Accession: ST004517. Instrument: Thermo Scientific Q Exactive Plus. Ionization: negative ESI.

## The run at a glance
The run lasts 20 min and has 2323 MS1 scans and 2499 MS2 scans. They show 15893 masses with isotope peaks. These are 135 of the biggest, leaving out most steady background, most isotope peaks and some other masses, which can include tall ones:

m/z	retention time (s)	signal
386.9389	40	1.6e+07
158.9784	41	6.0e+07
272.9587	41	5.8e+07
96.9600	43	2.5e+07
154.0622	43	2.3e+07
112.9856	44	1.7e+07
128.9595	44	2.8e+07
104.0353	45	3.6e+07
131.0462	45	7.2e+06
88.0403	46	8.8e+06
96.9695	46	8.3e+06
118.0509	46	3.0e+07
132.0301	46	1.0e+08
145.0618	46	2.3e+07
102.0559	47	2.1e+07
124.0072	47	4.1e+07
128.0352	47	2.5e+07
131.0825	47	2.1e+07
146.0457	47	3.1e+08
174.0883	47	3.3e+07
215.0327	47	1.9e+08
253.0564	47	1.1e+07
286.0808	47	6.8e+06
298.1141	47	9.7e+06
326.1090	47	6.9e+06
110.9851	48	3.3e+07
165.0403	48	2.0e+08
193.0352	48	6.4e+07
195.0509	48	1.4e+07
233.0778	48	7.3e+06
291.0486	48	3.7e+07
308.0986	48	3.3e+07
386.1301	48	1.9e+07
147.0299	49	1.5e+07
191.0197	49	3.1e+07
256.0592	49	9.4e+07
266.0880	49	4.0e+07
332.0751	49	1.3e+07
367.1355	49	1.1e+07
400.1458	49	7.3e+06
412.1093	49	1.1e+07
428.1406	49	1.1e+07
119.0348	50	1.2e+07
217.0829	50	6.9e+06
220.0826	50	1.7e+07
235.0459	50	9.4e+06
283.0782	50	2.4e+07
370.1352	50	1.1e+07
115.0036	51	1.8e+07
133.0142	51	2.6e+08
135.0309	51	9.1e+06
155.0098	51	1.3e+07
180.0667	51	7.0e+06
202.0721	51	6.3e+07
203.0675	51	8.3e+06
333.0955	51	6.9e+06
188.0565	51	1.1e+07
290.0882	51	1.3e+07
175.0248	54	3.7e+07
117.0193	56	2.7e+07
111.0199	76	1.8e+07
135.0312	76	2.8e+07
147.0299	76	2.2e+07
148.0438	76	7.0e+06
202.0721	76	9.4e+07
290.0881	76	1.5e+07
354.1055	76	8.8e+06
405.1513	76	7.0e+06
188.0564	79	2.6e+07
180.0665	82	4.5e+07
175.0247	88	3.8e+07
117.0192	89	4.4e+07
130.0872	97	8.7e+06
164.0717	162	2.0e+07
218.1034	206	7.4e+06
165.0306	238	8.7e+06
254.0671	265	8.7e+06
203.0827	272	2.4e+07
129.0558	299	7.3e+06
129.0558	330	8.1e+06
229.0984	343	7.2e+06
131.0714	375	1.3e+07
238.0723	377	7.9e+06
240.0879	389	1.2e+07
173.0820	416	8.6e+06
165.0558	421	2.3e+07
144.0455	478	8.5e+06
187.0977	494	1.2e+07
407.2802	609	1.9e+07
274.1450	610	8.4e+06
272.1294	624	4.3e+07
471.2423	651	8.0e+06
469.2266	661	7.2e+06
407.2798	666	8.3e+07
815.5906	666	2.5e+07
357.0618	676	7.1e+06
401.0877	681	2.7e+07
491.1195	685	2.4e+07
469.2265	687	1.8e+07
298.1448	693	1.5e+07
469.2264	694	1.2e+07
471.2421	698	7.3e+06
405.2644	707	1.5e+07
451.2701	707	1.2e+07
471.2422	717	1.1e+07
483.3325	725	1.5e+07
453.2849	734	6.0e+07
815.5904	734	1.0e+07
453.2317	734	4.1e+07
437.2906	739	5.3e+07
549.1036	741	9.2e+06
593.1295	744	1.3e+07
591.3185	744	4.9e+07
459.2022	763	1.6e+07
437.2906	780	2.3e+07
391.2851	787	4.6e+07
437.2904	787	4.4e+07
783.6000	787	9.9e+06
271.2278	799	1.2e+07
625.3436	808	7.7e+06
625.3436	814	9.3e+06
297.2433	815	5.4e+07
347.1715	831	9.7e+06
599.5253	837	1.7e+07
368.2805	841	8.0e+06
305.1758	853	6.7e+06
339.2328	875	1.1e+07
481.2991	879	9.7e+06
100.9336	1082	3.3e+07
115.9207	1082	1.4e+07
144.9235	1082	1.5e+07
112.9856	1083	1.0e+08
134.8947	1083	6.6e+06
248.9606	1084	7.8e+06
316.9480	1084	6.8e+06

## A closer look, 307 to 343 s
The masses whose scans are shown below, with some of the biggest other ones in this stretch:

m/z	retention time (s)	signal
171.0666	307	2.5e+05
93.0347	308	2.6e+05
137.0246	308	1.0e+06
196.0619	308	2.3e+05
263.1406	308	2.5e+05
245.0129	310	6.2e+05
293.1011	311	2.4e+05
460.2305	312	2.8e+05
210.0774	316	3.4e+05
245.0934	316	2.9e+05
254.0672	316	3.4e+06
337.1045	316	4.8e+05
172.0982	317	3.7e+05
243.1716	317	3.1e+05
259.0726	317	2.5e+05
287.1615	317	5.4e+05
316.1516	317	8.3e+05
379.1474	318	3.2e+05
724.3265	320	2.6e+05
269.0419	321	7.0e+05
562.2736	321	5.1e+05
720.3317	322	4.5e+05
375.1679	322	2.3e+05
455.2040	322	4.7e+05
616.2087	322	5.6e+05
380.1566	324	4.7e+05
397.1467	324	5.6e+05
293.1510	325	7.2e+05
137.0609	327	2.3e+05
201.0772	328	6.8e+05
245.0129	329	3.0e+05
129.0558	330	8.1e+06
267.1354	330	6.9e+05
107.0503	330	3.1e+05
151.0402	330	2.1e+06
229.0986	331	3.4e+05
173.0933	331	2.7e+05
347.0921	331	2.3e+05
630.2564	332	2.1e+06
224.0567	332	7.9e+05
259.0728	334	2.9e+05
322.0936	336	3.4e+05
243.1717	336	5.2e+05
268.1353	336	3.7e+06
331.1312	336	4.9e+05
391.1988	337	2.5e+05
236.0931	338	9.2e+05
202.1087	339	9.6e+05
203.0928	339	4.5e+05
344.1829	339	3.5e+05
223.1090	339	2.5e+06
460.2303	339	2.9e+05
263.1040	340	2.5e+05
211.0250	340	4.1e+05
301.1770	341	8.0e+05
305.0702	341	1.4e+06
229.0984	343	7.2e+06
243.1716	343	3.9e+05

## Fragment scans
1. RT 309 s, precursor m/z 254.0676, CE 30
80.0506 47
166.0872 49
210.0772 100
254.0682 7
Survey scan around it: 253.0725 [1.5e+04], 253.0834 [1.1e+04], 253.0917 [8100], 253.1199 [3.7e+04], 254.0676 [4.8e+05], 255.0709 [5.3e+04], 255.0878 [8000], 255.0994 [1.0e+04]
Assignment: Likely formula C11H13NO6 ([M-H]-, ion C11H12NO6-). Estimated probability 0.98.
Peak assignments:
80.0506 C5H6N-
166.0872 C9H12NO2-
210.0772 C10H12NO4-
254.0682 precursor

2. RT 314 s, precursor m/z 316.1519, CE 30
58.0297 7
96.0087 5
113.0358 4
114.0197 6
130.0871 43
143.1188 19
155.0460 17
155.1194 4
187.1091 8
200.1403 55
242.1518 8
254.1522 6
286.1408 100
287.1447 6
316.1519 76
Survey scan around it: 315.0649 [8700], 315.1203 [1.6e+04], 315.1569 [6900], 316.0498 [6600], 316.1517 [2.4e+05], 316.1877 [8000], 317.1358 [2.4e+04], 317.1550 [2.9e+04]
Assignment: Likely formula C13H23N3O6 ([M-H]-, ion C13H22N3O6-). Estimated probability 0.99.
Peak assignments:
58.0297 C2H4NO-
96.0087 C4H2NO2-
113.0358 C4H5N2O2-
114.0197 C4H4NO3-
130.0871 C6H12NO2-
143.1188 C7H15N2O-
155.0460 C6H7N2O3-
155.1194 C8H15N2O-
187.1091 C8H15N2O3-
200.1403 C9H18N3O2-
286.1408 C12H20N3O5-
316.1519 precursor

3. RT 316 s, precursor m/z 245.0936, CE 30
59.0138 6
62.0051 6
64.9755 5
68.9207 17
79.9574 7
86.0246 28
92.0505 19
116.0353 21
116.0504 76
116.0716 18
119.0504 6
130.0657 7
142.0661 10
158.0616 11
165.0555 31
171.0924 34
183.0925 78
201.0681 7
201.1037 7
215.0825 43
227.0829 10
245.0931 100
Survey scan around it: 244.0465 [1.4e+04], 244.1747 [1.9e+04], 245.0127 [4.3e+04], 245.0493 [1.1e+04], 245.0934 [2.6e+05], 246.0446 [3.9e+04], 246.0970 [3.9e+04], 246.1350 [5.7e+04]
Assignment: Likely formula C13H14N2O3 ([M-H]-, ion C13H13N2O3-). Estimated probability 0.96.
Peak assignments:
59.0138 C2H3O2-
86.0246 C3H4NO2-
92.0505 C6H6N-
116.0353 C4H6NO3-
116.0504 C8H6N-
119.0504 C8H7O-
130.0657 C9H8N-
142.0661 C10H8N-
158.0616 C10H8NO-
165.0555 C9H9O3-
171.0924 C11H11N2-
183.0925 C12H11N2-
201.1037 C12H13N2O-
215.0825 C12H11N2O2-
227.0829 C13H11N2O2-
245.0931 precursor
Structure candidates for C13H14N2O3 [M-H]-, most likely first:
0.38 O=C(O)C1Cc2c([nH]c3ccccc23)C(CO)N1
0.06 O=C(O)C(Cc1c[nH]c2ccccc12)N=CCO
0.56 other

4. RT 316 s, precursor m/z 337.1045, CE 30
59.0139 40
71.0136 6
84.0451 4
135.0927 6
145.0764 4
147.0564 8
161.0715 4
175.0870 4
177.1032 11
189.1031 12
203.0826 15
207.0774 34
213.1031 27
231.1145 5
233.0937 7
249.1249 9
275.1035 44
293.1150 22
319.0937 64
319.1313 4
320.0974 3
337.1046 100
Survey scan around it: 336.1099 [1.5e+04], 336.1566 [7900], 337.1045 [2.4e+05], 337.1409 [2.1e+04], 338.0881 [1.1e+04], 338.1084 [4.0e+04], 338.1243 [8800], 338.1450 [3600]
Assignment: Ion formula probably C15H17N2O7-. Estimated probability 0.80.
Peak assignments:
59.0139 C2H3O2-
71.0136 C3H3O2-
84.0451 C4H6NO-
135.0927 C8H11N2-
145.0764 C9H9N2-
147.0564 C8H7N2O-
161.0715 C9H9N2O-
175.0870 C10H11N2O-
177.1032 C10H13N2O-
189.1031 C11H13N2O-
203.0826 C11H11N2O2-
207.0774 C10H11N2O3-
213.1031 C13H13N2O-
231.1145 C13H15N2O2-
233.0937 C12H13N2O3-
249.1249 C13H17N2O3-
275.1035 C14H15N2O4-
293.1150 C14H17N2O5-
319.0937 C15H15N2O6-
337.1046 precursor

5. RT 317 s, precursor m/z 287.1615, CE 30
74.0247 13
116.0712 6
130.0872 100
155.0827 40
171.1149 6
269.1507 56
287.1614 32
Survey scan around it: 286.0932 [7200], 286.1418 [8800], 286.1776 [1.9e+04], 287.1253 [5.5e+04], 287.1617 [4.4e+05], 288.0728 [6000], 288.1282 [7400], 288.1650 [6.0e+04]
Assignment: Likely formula C13H24N2O5 ([M-H]-, ion C13H23N2O5-). Estimated probability 0.99. Likely class: Carboxylic acids and derivatives.
Peak assignments:
74.0247 C2H4NO2-
116.0712 C5H10NO2-
130.0872 C6H12NO2-
155.0827 C7H11N2O2-
269.1507 C13H21N2O4-
287.1614 precursor

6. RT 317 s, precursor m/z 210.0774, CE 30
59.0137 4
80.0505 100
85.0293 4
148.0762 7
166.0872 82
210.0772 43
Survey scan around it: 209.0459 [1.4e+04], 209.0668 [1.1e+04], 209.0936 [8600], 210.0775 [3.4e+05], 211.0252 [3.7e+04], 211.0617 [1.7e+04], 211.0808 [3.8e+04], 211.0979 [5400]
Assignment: Appears at about the same time as scan 1, whose fragments include this mass, so it may be a piece formed before the scan. Without that clue: Likely formula C10H13NO4 ([M-H]-, ion C10H12NO4-). Estimated probability 0.99.
Peak assignments:
59.0137 C2H3O2-
80.0505 C5H6N-
85.0293 C4H5O2-
148.0762 C9H10NO-
166.0872 C9H12NO2-
210.0772 precursor

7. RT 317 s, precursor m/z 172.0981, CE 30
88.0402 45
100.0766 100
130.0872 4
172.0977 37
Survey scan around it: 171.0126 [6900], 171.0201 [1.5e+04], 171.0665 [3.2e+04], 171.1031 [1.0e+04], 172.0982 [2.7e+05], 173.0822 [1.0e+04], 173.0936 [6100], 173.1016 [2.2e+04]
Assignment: Likely formula C8H15NO3 ([M-H]-, ion C8H14NO3-). Estimated probability 0.95.
Peak assignments:
88.0402 C3H6NO2-
100.0766 C5H10NO-
130.0872 C6H12NO2-
172.0977 precursor
Structure candidates for C8H15NO3 [M-H]-, most likely first:
0.12 isovalerylalanine, CC(C)CC(=O)NC(C)C(=O)O
0.88 other

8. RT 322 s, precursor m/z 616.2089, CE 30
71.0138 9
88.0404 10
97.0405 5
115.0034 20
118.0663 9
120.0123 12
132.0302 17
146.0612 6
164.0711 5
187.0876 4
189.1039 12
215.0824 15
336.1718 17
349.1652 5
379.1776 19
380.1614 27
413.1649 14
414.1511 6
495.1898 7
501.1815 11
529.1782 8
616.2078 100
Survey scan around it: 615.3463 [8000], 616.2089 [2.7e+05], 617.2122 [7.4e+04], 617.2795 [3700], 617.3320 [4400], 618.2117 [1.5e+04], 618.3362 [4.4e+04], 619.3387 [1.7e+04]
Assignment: No formula scored well. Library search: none.

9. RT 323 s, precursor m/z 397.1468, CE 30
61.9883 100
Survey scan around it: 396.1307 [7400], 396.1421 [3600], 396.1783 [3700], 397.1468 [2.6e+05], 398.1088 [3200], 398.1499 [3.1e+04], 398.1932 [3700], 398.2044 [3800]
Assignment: Ranked ion formulas (unconfirmed): C14H25N2O11- 0.60. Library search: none.

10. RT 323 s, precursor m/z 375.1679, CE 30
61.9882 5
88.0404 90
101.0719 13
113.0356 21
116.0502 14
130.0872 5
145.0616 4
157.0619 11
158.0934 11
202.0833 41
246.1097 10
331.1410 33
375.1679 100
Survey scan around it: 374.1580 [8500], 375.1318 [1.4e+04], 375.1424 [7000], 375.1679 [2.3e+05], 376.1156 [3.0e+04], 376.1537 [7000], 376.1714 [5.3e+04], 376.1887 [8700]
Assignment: Likely formula C18H24N4O5 ([M-H]-, ion C18H23N4O5-). Estimated probability 0.79.
Peak assignments:
88.0404 C3H6NO2-
101.0719 C4H9N2O-
113.0356 C4H5N2O2-
116.0502 C8H6N-
130.0872 C6H12NO2-
145.0616 C5H9N2O3-
157.0619 C6H9N2O3-
158.0934 C6H12N3O2-
202.0833 C7H12N3O4-
246.1097 C9H16N3O5-
331.1410 C16H19N4O4-
375.1679 precursor
Structure candidates for C18H24N4O5 [M-H]-, most likely first:
0.34 CC(NC(=O)C(NC(=O)C(N)Cc1c[nH]c2ccccc12)C(C)O)C(=O)O
0.16 CC(NC(=O)C(Cc1c[nH]c2ccccc12)NC(=O)C(N)C(C)O)C(=O)O
0.50 other

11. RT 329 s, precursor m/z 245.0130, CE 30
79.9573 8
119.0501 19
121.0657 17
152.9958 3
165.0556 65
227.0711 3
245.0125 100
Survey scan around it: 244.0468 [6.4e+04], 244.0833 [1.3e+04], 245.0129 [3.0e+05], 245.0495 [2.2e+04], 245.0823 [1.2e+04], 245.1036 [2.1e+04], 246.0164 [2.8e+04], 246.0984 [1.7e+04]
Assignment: [M-H]- of C9H10O6S, probably 3-(3-Hydroxyphenyl)propionic acid sulfate, O=C(O)CCc1cccc(OS(=O)(=O)O)c1. Estimated probability 0.81. Likely class: Phenylpropanoic acids.
Peak assignments:
119.0501 C8H7O-
121.0657 C8H9O-
165.0556 C9H9O3- from *Oc1cccc(CCC(=O)O)c1
245.0125 precursor
Structure candidates for C9H10O6S [M-H]-, most likely first:
0.81 3-(3-Hydroxyphenyl)propionic acid sulfate, O=C(O)CCc1cccc(OS(=O)(=O)O)c1
0.19 other

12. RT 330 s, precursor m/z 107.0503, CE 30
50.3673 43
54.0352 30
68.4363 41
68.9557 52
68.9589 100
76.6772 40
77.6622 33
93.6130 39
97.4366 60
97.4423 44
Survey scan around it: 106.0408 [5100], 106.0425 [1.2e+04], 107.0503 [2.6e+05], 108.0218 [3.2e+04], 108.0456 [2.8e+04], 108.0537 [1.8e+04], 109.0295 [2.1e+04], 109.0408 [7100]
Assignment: Ion formula probably C7H7O-. Much of the strong signal is not assigned to this ion.

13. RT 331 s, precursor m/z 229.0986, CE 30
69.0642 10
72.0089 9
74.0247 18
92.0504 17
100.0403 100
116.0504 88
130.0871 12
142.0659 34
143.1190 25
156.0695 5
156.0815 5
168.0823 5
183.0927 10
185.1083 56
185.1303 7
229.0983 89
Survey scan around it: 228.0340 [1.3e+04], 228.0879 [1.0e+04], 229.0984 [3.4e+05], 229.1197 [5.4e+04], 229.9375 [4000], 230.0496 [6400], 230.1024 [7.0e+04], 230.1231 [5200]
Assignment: [M-H]-, C13H14N2O2, CC1NC(C(=O)O)Cc2c1[nH]c1ccccc21, Tetrahydroharman-3-carboxylic acid [level 2]. Class: Harmala alkaloids.
Peak assignments:
72.0089 C2H2NO2-
74.0247 C2H4NO2- glycinate
92.0504 C6H6N-
100.0403 C4H6NO2-
116.0504 C8H6N-
142.0659 C10H8N-
156.0815 C11H10N-
168.0823 C12H10N-
183.0927 C12H11N2-
185.1083 C12H13N2-
229.0983 precursor

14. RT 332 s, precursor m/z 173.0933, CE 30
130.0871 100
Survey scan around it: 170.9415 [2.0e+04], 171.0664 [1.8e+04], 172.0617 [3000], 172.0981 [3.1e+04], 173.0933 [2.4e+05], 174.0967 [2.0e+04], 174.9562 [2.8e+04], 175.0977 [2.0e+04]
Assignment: Likely formula C7H14N2O3 ([M-H]-, ion C7H13N2O3-). Estimated probability 0.91.
Peak assignments:
130.0871 C6H12NO2-
Structure candidates for C7H14N2O3 [M-H]-, most likely first:
0.26 2-(carbamoylamino)-3-methylpentanoic acid, CCC(C)C(NC(N)=O)C(=O)O
0.04 5-(carbamoylamino)-2-methylpentanoic acid, CC(CCCNC(N)=O)C(=O)O
0.70 other

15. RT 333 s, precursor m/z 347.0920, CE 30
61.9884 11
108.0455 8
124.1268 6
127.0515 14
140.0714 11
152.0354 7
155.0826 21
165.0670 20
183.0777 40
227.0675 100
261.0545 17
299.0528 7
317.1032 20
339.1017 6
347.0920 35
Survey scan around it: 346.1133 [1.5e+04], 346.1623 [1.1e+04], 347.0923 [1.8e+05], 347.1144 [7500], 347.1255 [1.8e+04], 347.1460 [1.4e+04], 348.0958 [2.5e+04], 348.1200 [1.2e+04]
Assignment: Ranked ion formulas (unconfirmed): C13H19N2O7S- 0.87. Assuming C13H19N2O7S-: fragments: 261.0545 C9H13N2O5S-, 227.0675 C9H11N2O5-, 183.0777 C8H11N2O3-, 165.0670 C8H9N2O2-, 155.0826 C7H11N2O2-, 152.0354 C7H6NO3-, 140.0714 C7H10NO2-, 127.0515 C5H7N2O2-, 108.0455 C6H6NO-. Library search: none.

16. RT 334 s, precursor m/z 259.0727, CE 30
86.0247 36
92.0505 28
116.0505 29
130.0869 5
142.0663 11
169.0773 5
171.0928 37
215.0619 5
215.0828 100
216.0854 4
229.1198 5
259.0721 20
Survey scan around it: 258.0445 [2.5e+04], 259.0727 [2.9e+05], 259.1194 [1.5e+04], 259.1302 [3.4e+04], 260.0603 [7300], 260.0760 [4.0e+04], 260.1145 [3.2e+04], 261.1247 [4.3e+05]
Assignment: [M-H]- of C13H12N2O4; best candidate, uncertain: O=C(O)C1Cc2c([nH]c3ccccc23)C(C(=O)O)N1. Estimated probability 0.64.
Peak assignments:
86.0247 C3H4NO2-
92.0505 C6H6N-
116.0505 C8H6N-
142.0663 C10H8N-
169.0773 C11H9N2-
171.0928 C11H11N2-
215.0828 C12H11N2O2-
259.0721 precursor
Structure candidates for C13H12N2O4 [M-H]-, most likely first:
0.64 O=C(O)C1Cc2c([nH]c3ccccc23)C(C(=O)O)N1
0.36 other

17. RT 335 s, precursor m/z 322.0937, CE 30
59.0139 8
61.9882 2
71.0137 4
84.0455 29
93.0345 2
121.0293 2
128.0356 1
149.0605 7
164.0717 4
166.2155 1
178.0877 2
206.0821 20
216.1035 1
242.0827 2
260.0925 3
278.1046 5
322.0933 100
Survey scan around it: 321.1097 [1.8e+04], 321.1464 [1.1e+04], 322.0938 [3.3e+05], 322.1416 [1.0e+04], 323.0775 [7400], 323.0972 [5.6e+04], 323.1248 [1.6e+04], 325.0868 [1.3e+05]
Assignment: Ion formula probably C15H16NO7-. Estimated probability 0.70.
Peak assignments:
59.0139 C2H3O2-
71.0137 C3H3O2-
84.0455 C4H6NO-
93.0345 C6H5O-
121.0293 C7H5O2-
128.0356 C5H6NO3-
149.0605 C9H9O2-
164.0717 C9H10NO2-
178.0877 C10H12NO2-
206.0821 C11H12NO3-
216.1035 C13H14NO2-
242.0827 C14H12NO3-
260.0925 C14H14NO4-
322.0933 precursor
Structure candidates for C15H17NO7 [M-H]-, most likely first:
0.16 COc1ccc(C=CC(=O)NC(CC(=O)O)C(=O)O)cc1OC
0.84 other

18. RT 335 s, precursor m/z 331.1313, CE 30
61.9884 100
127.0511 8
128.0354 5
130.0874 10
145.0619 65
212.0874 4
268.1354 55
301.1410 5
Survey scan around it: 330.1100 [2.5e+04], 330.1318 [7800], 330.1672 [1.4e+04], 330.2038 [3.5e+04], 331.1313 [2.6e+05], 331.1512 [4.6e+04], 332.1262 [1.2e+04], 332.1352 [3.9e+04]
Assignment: No formula scored well. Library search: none.

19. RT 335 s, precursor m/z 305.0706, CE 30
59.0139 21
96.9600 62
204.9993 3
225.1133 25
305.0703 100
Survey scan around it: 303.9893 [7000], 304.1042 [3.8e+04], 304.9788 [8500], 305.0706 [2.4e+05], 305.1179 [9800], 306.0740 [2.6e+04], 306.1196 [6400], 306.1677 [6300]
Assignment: Likely formula C12H18O7S ([M-H]-, ion C12H17O7S-). Estimated probability 1.00.
Peak assignments:
59.0139 C2H3O2-
96.9600 HO4S-
225.1133 C12H17O4-
305.0703 precursor

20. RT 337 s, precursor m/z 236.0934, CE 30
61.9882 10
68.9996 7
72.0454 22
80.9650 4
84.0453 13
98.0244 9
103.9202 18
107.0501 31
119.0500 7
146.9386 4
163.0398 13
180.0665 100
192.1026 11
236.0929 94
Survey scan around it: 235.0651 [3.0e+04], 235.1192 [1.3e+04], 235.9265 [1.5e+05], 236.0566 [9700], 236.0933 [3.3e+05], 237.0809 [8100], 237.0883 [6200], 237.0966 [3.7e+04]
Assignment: Composition C12H14NO4-; not identified further. Estimated probability 1.00. Likely class: Carboxylic acids and derivatives.
Peak assignments:
72.0454 C3H6NO-
84.0453 C4H6NO-
98.0244 C4H4NO2-
107.0501 C7H7O-
119.0500 C8H7O-
163.0398 C9H7O3-
180.0665 C9H10NO3-
192.1026 C11H14NO2-
236.0929 precursor

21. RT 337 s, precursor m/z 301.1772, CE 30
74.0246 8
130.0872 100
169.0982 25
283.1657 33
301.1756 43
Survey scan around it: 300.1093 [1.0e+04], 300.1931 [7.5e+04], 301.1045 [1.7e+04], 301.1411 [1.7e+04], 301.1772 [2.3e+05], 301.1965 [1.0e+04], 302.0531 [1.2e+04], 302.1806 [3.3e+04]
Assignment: Likely formula C14H26N2O5 ([M-H]-, ion C14H25N2O5-). Estimated probability 1.00. Likely class: Carboxylic acids and derivatives.
Peak assignments:
74.0246 C2H4NO2-
130.0872 C6H12NO2-
169.0982 C8H13N2O2-
283.1657 C14H23N2O4-
301.1756 precursor

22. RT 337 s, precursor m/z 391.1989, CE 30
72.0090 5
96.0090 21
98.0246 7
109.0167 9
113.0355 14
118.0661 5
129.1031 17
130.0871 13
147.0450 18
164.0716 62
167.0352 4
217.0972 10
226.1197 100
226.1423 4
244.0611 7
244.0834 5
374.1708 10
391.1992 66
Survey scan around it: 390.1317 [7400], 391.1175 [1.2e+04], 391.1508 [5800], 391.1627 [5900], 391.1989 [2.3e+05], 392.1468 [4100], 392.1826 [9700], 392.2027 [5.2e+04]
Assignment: Ion formula probably C19H27N4O5-. Estimated probability 0.89.
Peak assignments:
72.0090 C2H2NO2-
96.0090 C4H2NO2-
98.0246 C4H4NO2-
113.0355 C4H5N2O2-
118.0661 C8H8N-
129.1031 C6H13N2O-
130.0871 C6H12NO2-
147.0450 C9H7O2-
164.0716 C9H10NO2-
217.0972 C12H13N2O2-
226.1197 C10H16N3O3-
244.0611 C13H10NO4-
374.1708 C19H24N3O5-
391.1992 precursor

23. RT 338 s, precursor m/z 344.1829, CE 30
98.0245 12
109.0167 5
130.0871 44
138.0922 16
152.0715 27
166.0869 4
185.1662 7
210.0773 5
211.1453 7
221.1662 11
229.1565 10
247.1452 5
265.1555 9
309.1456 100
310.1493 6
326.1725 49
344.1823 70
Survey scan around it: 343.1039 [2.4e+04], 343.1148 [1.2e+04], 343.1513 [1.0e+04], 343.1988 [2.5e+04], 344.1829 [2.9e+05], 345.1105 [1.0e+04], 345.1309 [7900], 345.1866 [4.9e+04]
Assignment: Likely formula C15H27N3O6 ([M-H]-, ion C15H26N3O6-). Estimated probability 0.98. Likely class: Polypeptides.
Peak assignments:
98.0245 C4H4NO2-
130.0871 C6H12NO2-
138.0922 C8H12NO-
152.0715 C8H10NO2-
166.0869 C9H12NO2-
185.1662 C10H21N2O-
210.0773 C10H12NO4-
211.1453 C11H19N2O2-
221.1662 C13H21N2O-
229.1565 C11H21N2O3-
247.1452 C14H19N2O2-
265.1555 C14H21N2O3-
309.1456 C15H21N2O5-
326.1725 C15H24N3O5-
344.1823 precursor
Structure candidates for C15H27N3O6 [M-H]-, most likely first:
0.08 Asp-Leu-Val, CC(C)CC(NC(=O)C(N)CC(=O)O)C(=O)NC(C(=O)O)C(C)C
0.07 Asp-Val-Ile, CCC(C)C(NC(=O)C(NC(=O)C(N)CC(=O)O)C(C)C)C(=O)O
0.06 Asp-Val-Leu, CC(C)CC(NC(=O)C(NC(=O)C(N)CC(=O)O)C(C)C)C(=O)O
0.04 Asp-Ile-Val, CCC(C)C(NC(=O)C(N)CC(=O)O)C(=O)NC(C(=O)O)C(C)C
0.75 other

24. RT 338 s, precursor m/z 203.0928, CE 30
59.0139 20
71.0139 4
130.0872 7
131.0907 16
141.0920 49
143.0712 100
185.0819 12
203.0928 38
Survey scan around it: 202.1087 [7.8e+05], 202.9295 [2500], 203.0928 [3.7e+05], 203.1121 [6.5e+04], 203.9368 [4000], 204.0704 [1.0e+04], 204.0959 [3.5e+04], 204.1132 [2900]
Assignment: Composition C9H15O5-; not identified further. Estimated probability 1.00. Likely class: Hydroxy acids and derivatives.
Peak assignments:
59.0139 C2H3O2-
71.0139 C3H3O2-
141.0920 C8H13O2-
143.0712 C7H11O3-
185.0819 C9H13O4-
203.0928 precursor

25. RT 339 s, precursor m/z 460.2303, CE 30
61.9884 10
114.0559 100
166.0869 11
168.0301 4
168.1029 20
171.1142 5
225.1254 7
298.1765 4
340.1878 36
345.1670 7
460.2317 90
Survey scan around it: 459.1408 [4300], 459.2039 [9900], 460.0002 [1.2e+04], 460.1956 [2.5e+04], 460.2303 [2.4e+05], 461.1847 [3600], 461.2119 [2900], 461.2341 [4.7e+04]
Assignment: Ion formula probably C20H34N3O9-. This ion alone may not settle the call. Estimated probability 0.82.
Peak assignments:
114.0559 C5H8NO2-
166.0869 C9H12NO2-
168.0301 C7H6NO4-
168.1029 C9H14NO2-
171.1142 C8H15N2O2-
298.1765 C14H24N3O4-
340.1878 C16H26N3O5-
345.1670 C15H25N2O7-
460.2317 precursor

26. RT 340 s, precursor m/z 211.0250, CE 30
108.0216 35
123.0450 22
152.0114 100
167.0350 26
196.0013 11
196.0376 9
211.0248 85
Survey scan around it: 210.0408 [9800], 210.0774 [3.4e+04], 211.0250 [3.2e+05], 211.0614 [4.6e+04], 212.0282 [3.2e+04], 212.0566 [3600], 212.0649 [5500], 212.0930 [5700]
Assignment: Composition C9H7O6-; not identified further. Estimated probability 1.00. Likely class: Benzene and substituted derivatives.
Peak assignments:
108.0216 C6H4O2-•
123.0450 C7H7O2-
152.0114 C7H4O4-•
167.0350 C8H7O4-
211.0248 precursor

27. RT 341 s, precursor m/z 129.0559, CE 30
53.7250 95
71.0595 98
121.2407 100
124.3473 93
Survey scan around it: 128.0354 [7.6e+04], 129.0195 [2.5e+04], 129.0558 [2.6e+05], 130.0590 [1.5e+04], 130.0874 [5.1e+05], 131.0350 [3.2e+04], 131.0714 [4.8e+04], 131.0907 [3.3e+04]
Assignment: Composition C6H9O3-; not identified further. This scan alone may not settle the call. Much of the strong signal is not assigned to this ion.

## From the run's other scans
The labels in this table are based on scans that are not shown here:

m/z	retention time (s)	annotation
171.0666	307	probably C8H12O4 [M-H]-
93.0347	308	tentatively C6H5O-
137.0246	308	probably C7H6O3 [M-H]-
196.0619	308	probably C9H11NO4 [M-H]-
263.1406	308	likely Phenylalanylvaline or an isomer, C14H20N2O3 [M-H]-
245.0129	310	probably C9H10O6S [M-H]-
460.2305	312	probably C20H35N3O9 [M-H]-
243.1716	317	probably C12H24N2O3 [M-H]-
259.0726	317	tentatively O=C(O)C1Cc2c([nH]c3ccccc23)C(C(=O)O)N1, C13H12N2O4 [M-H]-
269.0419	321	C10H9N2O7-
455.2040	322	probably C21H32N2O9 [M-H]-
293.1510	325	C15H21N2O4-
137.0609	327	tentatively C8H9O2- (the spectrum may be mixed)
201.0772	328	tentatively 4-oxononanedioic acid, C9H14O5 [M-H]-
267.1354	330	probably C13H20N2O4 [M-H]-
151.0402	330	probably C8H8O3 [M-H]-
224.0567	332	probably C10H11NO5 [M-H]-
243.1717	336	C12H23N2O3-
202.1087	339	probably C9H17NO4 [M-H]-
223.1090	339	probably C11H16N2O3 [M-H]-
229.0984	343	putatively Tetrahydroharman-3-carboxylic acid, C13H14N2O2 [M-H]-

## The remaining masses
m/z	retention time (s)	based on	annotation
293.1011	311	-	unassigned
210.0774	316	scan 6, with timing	C10H12NO4-, probably an in-source fragment of the molecule that gives 254.0672 (C11H13NO6)
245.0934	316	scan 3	probably C13H14N2O3 [M-H]-
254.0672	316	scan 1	probably C11H13NO6 [M-H]-
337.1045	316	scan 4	tentatively C15H17N2O7-
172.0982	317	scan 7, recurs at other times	probably C8H15NO3 [M-H]- (perhaps background, or a peak's tail)
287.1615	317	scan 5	probably C13H24N2O5 [M-H]-
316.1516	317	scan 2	probably C13H23N3O6 [M-H]-
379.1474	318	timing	probably [M+NO3]- of the molecule that gives 316.1516 (C13H23N3O6)
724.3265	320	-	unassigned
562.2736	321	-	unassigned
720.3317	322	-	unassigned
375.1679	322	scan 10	probably C18H24N4O5 [M-H]-
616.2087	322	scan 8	unassigned
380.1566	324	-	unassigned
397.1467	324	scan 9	unassigned
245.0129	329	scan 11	likely 3-(3-Hydroxyphenyl)propionic acid sulfate, C9H10O6S [M-H]-
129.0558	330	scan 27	probably C6H9O3- (the spectrum may be mixed)
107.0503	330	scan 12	tentatively C7H7O- (the spectrum may be mixed)
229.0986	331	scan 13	putatively Tetrahydroharman-3-carboxylic acid, C13H14N2O2 [M-H]-
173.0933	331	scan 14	probably C7H14N2O3 [M-H]-
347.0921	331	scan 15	unassigned
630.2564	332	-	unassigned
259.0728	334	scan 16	tentatively O=C(O)C1Cc2c([nH]c3ccccc23)C(C(=O)O)N1, C13H12N2O4 [M-H]-
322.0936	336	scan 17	tentatively C15H16NO7-
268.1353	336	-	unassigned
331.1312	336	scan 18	unassigned
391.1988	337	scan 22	tentatively C19H27N4O5-
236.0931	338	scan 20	C12H14NO4-
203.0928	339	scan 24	C9H15O5-
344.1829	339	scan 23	probably C15H27N3O6 [M-H]-
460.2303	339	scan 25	tentatively C20H34N3O9-
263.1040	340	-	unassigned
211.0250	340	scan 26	C9H7O6-
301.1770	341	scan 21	probably C14H26N2O5 [M-H]-
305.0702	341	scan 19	probably C12H18O7S [M-H]-
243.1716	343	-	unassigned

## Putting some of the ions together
- At 316 s, 2 masses probably come from one molecule, C11H13NO6: 254.0672 [M-H]- and 210.0774 fragment.
- At 317 s, 2 masses probably come from one molecule, C13H23N3O6: 316.1516 [M-H]- and 379.1474 [M+NO3]-.